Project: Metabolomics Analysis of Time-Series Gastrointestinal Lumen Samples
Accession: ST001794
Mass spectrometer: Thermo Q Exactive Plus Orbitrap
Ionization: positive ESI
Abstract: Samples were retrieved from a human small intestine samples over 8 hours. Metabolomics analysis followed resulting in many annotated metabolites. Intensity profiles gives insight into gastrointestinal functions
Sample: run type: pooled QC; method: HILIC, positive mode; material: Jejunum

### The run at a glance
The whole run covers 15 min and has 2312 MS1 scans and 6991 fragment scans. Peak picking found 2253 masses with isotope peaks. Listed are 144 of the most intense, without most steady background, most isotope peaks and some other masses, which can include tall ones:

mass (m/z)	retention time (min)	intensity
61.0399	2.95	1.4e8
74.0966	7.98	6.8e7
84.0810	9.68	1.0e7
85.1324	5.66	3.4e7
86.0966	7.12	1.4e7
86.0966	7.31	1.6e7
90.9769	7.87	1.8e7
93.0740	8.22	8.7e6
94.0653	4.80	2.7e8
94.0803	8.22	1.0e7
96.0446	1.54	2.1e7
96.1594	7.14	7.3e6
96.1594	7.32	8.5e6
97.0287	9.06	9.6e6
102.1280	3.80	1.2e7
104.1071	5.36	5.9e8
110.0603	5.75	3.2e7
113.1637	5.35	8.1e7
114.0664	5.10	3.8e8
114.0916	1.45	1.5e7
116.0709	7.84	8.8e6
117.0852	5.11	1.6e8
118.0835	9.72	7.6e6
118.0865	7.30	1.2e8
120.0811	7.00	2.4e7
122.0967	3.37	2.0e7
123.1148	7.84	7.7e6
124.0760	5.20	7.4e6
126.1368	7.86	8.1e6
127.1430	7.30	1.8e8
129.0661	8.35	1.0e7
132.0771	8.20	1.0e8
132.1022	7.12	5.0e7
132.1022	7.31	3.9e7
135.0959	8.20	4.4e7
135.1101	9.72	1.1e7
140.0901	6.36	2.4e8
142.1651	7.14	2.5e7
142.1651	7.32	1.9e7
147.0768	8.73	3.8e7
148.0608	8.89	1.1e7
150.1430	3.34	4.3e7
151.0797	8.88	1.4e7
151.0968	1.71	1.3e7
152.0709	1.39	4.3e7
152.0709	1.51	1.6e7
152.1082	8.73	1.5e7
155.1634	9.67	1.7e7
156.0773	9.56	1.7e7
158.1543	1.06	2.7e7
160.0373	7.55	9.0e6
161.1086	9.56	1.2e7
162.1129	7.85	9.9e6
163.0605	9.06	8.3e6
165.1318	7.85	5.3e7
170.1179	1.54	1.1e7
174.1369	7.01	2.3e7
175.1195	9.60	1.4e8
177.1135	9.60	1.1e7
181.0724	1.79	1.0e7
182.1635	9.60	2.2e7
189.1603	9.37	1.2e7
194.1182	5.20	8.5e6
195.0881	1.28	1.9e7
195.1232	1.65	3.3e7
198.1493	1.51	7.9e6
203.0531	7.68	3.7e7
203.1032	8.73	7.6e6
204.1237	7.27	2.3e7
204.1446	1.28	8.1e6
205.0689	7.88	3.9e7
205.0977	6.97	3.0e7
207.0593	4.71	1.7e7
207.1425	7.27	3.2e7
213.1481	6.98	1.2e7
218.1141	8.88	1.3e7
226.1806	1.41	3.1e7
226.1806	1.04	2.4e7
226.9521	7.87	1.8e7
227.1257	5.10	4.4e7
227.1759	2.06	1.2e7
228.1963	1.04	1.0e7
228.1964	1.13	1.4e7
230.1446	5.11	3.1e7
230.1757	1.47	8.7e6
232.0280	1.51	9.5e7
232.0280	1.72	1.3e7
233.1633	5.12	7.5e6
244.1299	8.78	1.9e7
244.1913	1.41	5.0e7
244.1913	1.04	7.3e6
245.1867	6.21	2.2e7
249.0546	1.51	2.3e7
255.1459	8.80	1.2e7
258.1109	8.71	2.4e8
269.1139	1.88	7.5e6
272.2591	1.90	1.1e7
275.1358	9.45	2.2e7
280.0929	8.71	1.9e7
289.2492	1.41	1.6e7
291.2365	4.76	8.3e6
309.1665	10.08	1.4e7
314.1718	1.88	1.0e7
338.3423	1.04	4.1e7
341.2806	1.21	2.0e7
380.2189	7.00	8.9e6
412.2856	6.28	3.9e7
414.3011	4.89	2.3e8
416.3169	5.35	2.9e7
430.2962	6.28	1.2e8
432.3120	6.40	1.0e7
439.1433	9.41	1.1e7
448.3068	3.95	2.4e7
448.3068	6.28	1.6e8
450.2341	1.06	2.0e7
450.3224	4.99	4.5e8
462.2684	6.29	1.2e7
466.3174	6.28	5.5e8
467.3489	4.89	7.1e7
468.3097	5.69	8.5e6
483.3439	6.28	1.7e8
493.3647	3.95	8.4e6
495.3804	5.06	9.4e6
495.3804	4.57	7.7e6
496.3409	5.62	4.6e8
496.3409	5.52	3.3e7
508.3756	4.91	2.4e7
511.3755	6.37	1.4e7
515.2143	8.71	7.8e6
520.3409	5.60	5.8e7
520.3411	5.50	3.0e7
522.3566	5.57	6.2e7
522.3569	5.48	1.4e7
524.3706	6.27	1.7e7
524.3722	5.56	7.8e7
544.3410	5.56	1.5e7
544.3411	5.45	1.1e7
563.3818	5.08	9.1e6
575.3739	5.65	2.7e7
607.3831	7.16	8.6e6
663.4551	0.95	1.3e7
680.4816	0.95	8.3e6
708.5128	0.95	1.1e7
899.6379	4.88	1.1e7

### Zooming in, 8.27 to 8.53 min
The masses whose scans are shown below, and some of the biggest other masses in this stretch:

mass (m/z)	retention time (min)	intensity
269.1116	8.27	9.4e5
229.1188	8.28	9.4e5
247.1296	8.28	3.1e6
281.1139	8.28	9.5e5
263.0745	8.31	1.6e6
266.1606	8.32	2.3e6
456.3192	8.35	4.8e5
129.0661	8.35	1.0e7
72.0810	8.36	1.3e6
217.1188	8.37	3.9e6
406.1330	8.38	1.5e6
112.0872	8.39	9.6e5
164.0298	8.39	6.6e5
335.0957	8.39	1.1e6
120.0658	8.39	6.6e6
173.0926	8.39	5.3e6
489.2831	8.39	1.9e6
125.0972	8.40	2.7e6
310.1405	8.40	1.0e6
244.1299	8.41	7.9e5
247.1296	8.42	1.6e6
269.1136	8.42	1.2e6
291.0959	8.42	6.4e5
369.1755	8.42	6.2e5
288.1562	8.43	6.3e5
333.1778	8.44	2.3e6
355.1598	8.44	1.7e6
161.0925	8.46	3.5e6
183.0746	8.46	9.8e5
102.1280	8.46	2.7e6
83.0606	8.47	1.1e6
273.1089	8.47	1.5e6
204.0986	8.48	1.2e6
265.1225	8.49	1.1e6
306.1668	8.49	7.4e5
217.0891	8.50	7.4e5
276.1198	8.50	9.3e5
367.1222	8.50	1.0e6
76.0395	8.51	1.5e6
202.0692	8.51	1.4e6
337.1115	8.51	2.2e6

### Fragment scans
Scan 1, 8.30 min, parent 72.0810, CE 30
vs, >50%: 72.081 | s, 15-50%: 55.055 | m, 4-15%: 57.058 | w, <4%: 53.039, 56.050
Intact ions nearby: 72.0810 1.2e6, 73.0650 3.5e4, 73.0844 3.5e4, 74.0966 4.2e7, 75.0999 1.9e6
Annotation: Composition C4H10N+; not identified further. May be an in-source fragment. Estimated probability 1.00.
Peaks: 55.055 C4H7+ | 72.081 C4H10N+ (precursor)

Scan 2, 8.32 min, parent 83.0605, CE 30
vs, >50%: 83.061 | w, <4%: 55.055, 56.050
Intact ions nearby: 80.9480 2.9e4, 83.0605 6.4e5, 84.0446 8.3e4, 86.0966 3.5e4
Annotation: Likely formula C4H6N2 ([M+H]+, ion C4H7N2+). Estimated probability 0.97. Likely class: Azoles.
Peaks: 56.050 C3H6N+ | 83.061 C4H7N2+ (precursor)
Candidates for C4H6N2 [M+H]+, with the chance of each: Fomepizole, Cc1cn[nH]c1 16% | 4-methylimidazole, Cc1cnc[nH]1 6% | N-methylpyrazole, Cn1cccn1 3% | other 75%

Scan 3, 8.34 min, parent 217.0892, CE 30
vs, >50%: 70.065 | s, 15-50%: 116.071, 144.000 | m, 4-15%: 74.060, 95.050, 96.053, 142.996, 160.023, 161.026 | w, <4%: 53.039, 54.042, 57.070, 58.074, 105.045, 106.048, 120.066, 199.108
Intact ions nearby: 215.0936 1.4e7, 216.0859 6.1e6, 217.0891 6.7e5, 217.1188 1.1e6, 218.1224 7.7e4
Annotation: Unknown. The spectrum may be mixed.

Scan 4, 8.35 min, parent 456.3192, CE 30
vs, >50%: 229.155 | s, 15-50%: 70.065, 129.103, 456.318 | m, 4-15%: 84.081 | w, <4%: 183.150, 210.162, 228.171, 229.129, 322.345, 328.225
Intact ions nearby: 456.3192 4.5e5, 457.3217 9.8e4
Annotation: Composition C22H42N5O5+; not identified further. Estimated probability 0.99. Likely class: Carboxylic acids and derivatives.
Peaks: 70.065 C4H8N+ | 84.081 C5H10N+ | 129.103 C6H13N2O+ | 229.155 C11H21N2O3+ | 456.318 C22H42N5O5+ (precursor)

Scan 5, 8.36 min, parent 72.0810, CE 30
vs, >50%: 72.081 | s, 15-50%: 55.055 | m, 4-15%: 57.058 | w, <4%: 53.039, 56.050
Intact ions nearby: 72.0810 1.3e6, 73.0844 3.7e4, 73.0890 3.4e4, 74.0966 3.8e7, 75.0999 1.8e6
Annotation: Composition C4H10N+; not identified further. May be an in-source fragment. Estimated probability 1.00.
Peaks: 55.055 C4H7+ | 72.081 C4H10N+ (precursor)

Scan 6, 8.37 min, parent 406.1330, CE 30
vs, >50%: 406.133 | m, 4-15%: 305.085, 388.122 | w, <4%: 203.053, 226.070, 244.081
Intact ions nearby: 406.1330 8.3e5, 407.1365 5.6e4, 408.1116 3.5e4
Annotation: Gal.beta.1-4GlcNAc, C14H25NO11, [M+Na]+, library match (level 2). SMILES CC(=O)NC1C(O)OC(CO)C(OC2OC(CO)C(O)C(O)C2O)C1O Regioisomers cannot be ruled out by MS2. Class: Organooxygen compounds.
Peaks: 203.053 C6H12NaO6+ | 226.070 C8H13NNaO5+ | 244.081 C8H15NNaO6+ | 305.085 C10H18NaO9+ | 388.122 C14H23NNaO10+ | 406.133 C14H25NNaO11+ (precursor)

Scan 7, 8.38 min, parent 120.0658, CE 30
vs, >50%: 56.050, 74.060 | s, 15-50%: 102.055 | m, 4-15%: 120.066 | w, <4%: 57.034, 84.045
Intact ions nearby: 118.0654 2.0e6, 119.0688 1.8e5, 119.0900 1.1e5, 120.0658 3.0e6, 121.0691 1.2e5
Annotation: Likely formula C4H9NO3 ([M+H]+, ion C4H10NO3+). Estimated probability 1.00. Likely class: Carboxylic acids and derivatives.
Peaks: 56.050 C3H6N+ | 74.060 C3H8NO+ | 102.055 C4H8NO2+ | 120.066 C4H10NO3+ (precursor)
Candidates for C4H9NO3 [M+H]+, with the chance of each: threonine, CC(O)C(N)C(=O)O 16% | other 84%

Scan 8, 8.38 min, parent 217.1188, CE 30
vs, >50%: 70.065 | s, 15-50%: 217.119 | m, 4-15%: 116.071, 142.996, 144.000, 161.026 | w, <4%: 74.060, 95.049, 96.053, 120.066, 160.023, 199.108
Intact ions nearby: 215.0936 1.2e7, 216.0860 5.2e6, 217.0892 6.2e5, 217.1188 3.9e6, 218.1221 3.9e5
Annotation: Likely formula C9H16N2O4 ([M+H]+, ion C9H17N2O4+). Estimated probability 0.97. Likely class: Carboxylic acids and derivatives.
Peaks: 70.065 C4H8N+ | 116.071 C5H10NO2+ | 217.119 C9H17N2O4+ (precursor)
Candidates for C9H16N2O4 [M+H]+, with the chance of each: prolylthreonine, CC(O)C(NC(=O)C1CCCN1)C(=O)O 47% | H-thr-pro-oh, CC(O)C(N)C(=O)N1CCCC1C(=O)O 4% | other 49%

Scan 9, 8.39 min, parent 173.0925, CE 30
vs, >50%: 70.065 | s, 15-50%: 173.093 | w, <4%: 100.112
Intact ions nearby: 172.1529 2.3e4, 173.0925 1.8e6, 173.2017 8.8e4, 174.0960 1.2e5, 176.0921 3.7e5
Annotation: Likely formula C7H12N2O3 ([M+H]+, ion C7H13N2O3+). Estimated probability 0.77. Likely class: Carboxylic acids and derivatives.
Peaks: 70.065 C4H8N+ | 173.093 C7H13N2O3+ (precursor)
Candidates for C7H12N2O3 [M+H]+, with the chance of each: Glycyl-L-proline, NCC(=O)N1CCCC1C(=O)O 7% | H-pro-gly-oh, O=C(O)CNC(=O)C1CCCN1 4% | other 89%

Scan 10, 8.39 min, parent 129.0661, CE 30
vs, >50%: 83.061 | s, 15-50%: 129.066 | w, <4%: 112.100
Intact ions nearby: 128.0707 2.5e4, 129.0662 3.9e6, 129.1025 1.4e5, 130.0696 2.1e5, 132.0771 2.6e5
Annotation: Likely formula C5H8N2O2 ([M+H]+, ion C5H9N2O2+). Estimated probability 0.97. Likely class: Carboxylic acids and derivatives.
Peaks: 83.061 C4H7N2+ | 129.066 C5H9N2O2+ (precursor)
Candidates for C5H8N2O2 [M+H]+, with the chance of each: 3-methyl-4,5-dihydro-1H-pyrazole-5-carboxylic acid, CC1=NNC(C(=O)O)C1 15% | 1,2,5,6-tetrahydropyrimidine-6-carboxylic acid, O=C(O)C1CC=NCN1 5% | 1,4,5,6-tetrahydropyridazine-6-carboxylic acid, O=C(O)C1CCC=NN1 4% | 2-methyl-4,5-dihydro-1H-imidazole-5-carboxylic acid, CC1=NCC(C(=O)O)N1 3% | other 73%

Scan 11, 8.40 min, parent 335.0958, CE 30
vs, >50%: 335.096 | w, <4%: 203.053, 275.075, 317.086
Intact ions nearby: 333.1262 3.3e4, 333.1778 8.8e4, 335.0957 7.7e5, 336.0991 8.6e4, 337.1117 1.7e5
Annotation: Likely formula C11H20O10 ([M+Na]+, ion C11H20NaO10+). Estimated probability 0.92.
Peaks: 203.053 C6H12NaO6+ | 275.075 C9H16NaO8+ | 317.086 C11H18NaO9+ | 335.096 C11H20NaO10+ (precursor)
Candidates for C11H20O10 [M+Na]+, with the chance of each: Gaxilose, O=CC(O)C(O)C(CO)OC1OC(CO)C(O)C(O)C1O 25% | Galactose-beta-1,4-xylose, OCC1OC(OC2COC(O)C(O)C2O)C(O)C(O)C1O 10% | O=CC(O)C(O)C(O)COC1OC(CO)C(O)C(O)C1O 6% | 2-O-b-Galactopyranosyl-xylose, OCC1OC(OC2C(O)OCC(O)C2O)C(O)C(O)C1O 5% | beta-Gal-(1->3)-Ara, OCC1OC(OC2C(O)COC(O)C2O)C(O)C(O)C1O 5% | other 49%

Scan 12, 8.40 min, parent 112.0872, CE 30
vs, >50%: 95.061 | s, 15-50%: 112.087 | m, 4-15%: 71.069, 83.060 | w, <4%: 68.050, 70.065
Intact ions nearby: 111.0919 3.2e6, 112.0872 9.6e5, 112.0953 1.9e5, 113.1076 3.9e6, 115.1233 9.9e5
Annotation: Composition C5H10N3+; not identified further. Estimated probability 1.00. Likely class: Organonitrogen compounds.
Peaks: 83.060 C4H7N2+ | 95.061 C5H7N2+ | 112.087 C5H10N3+ (precursor)

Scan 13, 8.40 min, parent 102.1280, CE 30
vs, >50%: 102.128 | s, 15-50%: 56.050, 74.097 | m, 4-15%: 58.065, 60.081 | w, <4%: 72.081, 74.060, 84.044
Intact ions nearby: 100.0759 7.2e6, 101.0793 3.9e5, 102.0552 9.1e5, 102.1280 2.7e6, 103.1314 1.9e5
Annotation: Composition C6H16N+; not identified further. Estimated probability 1.00. Likely class: Organonitrogen compounds.
Peaks: 58.065 C3H8N+ | 60.081 C3H10N+ | 72.081 C4H10N+ | 74.097 C4H12N+ | 102.128 C6H16N+ (precursor)

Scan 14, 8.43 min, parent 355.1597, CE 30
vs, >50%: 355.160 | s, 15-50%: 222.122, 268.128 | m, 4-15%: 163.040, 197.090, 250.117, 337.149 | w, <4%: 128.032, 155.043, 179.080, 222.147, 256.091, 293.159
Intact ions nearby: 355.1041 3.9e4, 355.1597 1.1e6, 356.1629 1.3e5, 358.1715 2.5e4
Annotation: Likely formula C13H24N4O6 ([M+Na]+, ion C13H24N4NaO6+). Estimated probability 0.99. Likely class: Polypeptides.
Peaks: 128.032 C3H7NNaO3+ | 163.040 C9H7O3+ | 197.090 C7H14N2NaO3+ | 222.122 C9H17N3NaO2+ | 250.117 C10H17N3NaO3+ | 256.091 C8H15N3NaO5+ | 268.128 C10H19N3NaO4+ | 293.159 C12H22N4NaO3+ | 337.149 C13H22N4NaO5+ | 355.160 C13H24N4NaO6+ (precursor)
Candidates for C13H24N4O6 [M+Na]+, with the chance of each: CC(NC(=O)CNC(=O)C(N)C(C)C)C(=O)NC(CO)C(=O)O (in silico) 13% | other 87%

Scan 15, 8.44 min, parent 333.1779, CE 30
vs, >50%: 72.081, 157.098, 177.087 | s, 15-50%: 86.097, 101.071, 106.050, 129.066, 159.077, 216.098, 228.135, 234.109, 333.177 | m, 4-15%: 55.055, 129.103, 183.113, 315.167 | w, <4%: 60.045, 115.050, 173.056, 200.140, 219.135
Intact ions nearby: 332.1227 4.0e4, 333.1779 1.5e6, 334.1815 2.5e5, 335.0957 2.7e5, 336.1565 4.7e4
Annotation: Appears at about the same time as scan 14, and the two masses fit one molecule, C13H24N4O6, as [M+Na]+ there and [M+H]+ here. The ion is then C13H25N4O6+.
Peaks: 55.055 C4H7+ | 72.081 C4H10N+ | 86.097 C5H12N+ | 101.071 C4H9N2O+ | 106.050 C3H8NO3+ | 129.066 C5H9N2O2+ | 129.103 C6H13N2O+ | 157.098 C7H13N2O2+ | 159.077 C6H11N2O3+ | 177.087 C6H13N2O4+ | 183.113 C9H15N2O2+ | 216.098 C8H14N3O4+ | 228.135 C10H18N3O3+ | 234.109 C8H16N3O5+ | 315.167 C13H23N4O5+ | 333.177 C13H25N4O6+ (precursor)
Candidates for C13H24N4O6 [M+H]+, with the chance of each: CC(NC(=O)CNC(=O)C(N)C(C)C)C(=O)NC(CO)C(=O)O (in silico) 22% | other 78%

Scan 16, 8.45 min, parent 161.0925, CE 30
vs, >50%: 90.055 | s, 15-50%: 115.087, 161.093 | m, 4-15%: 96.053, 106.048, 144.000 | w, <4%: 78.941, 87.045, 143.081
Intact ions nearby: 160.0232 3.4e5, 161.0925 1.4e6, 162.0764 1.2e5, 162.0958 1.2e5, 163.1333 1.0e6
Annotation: alanyl-L-alanine, C6H12N2O3, [M+H]+, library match (level 2). SMILES CC(N)C(O)=NC(C)C(=O)O. Compound class: Organic acids and derivatives / Carboxylic acids and derivatives.
Peaks: 87.045 C4H7O2+ | 90.055 C3H8NO2+ | 115.087 C5H11N2O+ | 143.081 C6H11N2O2+ | 161.093 C6H13N2O3+ (precursor)

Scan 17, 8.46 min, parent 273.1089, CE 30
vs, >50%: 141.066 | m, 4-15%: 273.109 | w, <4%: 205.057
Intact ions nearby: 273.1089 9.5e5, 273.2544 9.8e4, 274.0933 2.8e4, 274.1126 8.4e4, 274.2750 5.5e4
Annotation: Composition C11H17N2O6+; not identified further. Estimated probability 0.96.
Peaks: 141.066 C6H9N2O2+ | 273.109 C11H17N2O6+ (precursor)

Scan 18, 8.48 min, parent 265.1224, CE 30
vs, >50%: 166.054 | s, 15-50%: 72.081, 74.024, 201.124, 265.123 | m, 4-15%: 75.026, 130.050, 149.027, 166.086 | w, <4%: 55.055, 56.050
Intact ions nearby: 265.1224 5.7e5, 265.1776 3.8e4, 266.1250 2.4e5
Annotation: Low-mass fragments fit 130.050 C5H8NO3+, 74.024 C2H4NO2+, 72.081 C4H10N+.

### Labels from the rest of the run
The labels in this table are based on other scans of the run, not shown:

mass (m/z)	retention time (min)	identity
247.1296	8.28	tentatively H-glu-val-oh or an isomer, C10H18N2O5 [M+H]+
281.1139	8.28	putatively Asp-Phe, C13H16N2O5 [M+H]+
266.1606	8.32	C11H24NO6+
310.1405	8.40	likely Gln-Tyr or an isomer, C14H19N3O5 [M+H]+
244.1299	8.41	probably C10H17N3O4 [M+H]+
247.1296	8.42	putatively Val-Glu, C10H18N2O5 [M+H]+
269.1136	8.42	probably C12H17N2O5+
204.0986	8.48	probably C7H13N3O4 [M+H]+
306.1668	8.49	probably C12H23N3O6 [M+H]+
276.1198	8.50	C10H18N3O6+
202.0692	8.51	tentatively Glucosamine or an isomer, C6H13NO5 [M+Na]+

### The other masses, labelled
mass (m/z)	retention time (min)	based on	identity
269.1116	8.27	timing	probably [M+Na]+ of the molecule that gives 247.1296 (tentatively H-glu-val-oh or an isomer)
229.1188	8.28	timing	probably [M+H-H2O]+ of the molecule that gives 247.1296 (tentatively H-glu-val-oh or an isomer)
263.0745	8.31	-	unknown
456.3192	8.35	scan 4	C22H42N5O5+
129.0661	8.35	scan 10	probably C5H8N2O2 [M+H]+
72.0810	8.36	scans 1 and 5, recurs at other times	C4H10N+ (perhaps background, or a peak's tail)
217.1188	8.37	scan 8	probably C9H16N2O4 [M+H]+
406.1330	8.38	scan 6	putatively Gal.beta.1-4GlcNAc or an isomer, C14H25NO11 [M+Na]+
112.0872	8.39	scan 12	C5H10N3+
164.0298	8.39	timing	probably [M+2Na-H]+ of the molecule that gives 120.0658 (C4H9NO3)
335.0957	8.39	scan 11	probably C11H20O10 [M+Na]+
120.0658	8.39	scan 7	probably C4H9NO3 [M+H]+
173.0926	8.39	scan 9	probably C7H12N2O3 [M+H]+
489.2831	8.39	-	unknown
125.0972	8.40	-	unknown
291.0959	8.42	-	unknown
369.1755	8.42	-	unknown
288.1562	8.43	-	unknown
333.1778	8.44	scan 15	probably C13H24N4O6 [M+H]+
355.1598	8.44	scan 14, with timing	probably [M+Na]+ of the molecule that gives 333.1778 (C13H24N4O6)
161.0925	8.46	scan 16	putatively alanyl-L-alanine, C6H12N2O3 [M+H]+
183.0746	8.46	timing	probably [M+Na]+ of the molecule that gives 161.0925 (putatively alanyl-L-alanine)
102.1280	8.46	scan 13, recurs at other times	C6H16N+ (perhaps background, or a peak's tail)
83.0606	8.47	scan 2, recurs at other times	probably C4H6N2 [M+H]+ (perhaps background, or a peak's tail)
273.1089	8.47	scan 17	C11H17N2O6+
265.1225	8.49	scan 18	unknown
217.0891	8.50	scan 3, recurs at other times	unknown (perhaps background, or a peak's tail)
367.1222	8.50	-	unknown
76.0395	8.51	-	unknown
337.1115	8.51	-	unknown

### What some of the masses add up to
- At 8.28 min, 3 masses probably come from one molecule, tentatively H-glu-val-oh or an isomer (C10H18N2O5): 247.1296 [M+H]+, 269.1116 [M+Na]+ and 229.1188 [M+H-H2O]+.
- At 8.39 min, 2 masses probably come from one molecule, C4H9NO3: 120.0658 [M+H]+ and 164.0298 [M+2Na-H]+.
- At 8.44 min, 2 masses probably come from one molecule, C13H24N4O6: 333.1778 [M+H]+ and 355.1598 [M+Na]+.
- At 8.46 min, 2 masses probably come from one molecule, putatively alanyl-L-alanine (C6H12N2O3): 161.0925 [M+H]+ and 183.0746 [M+Na]+.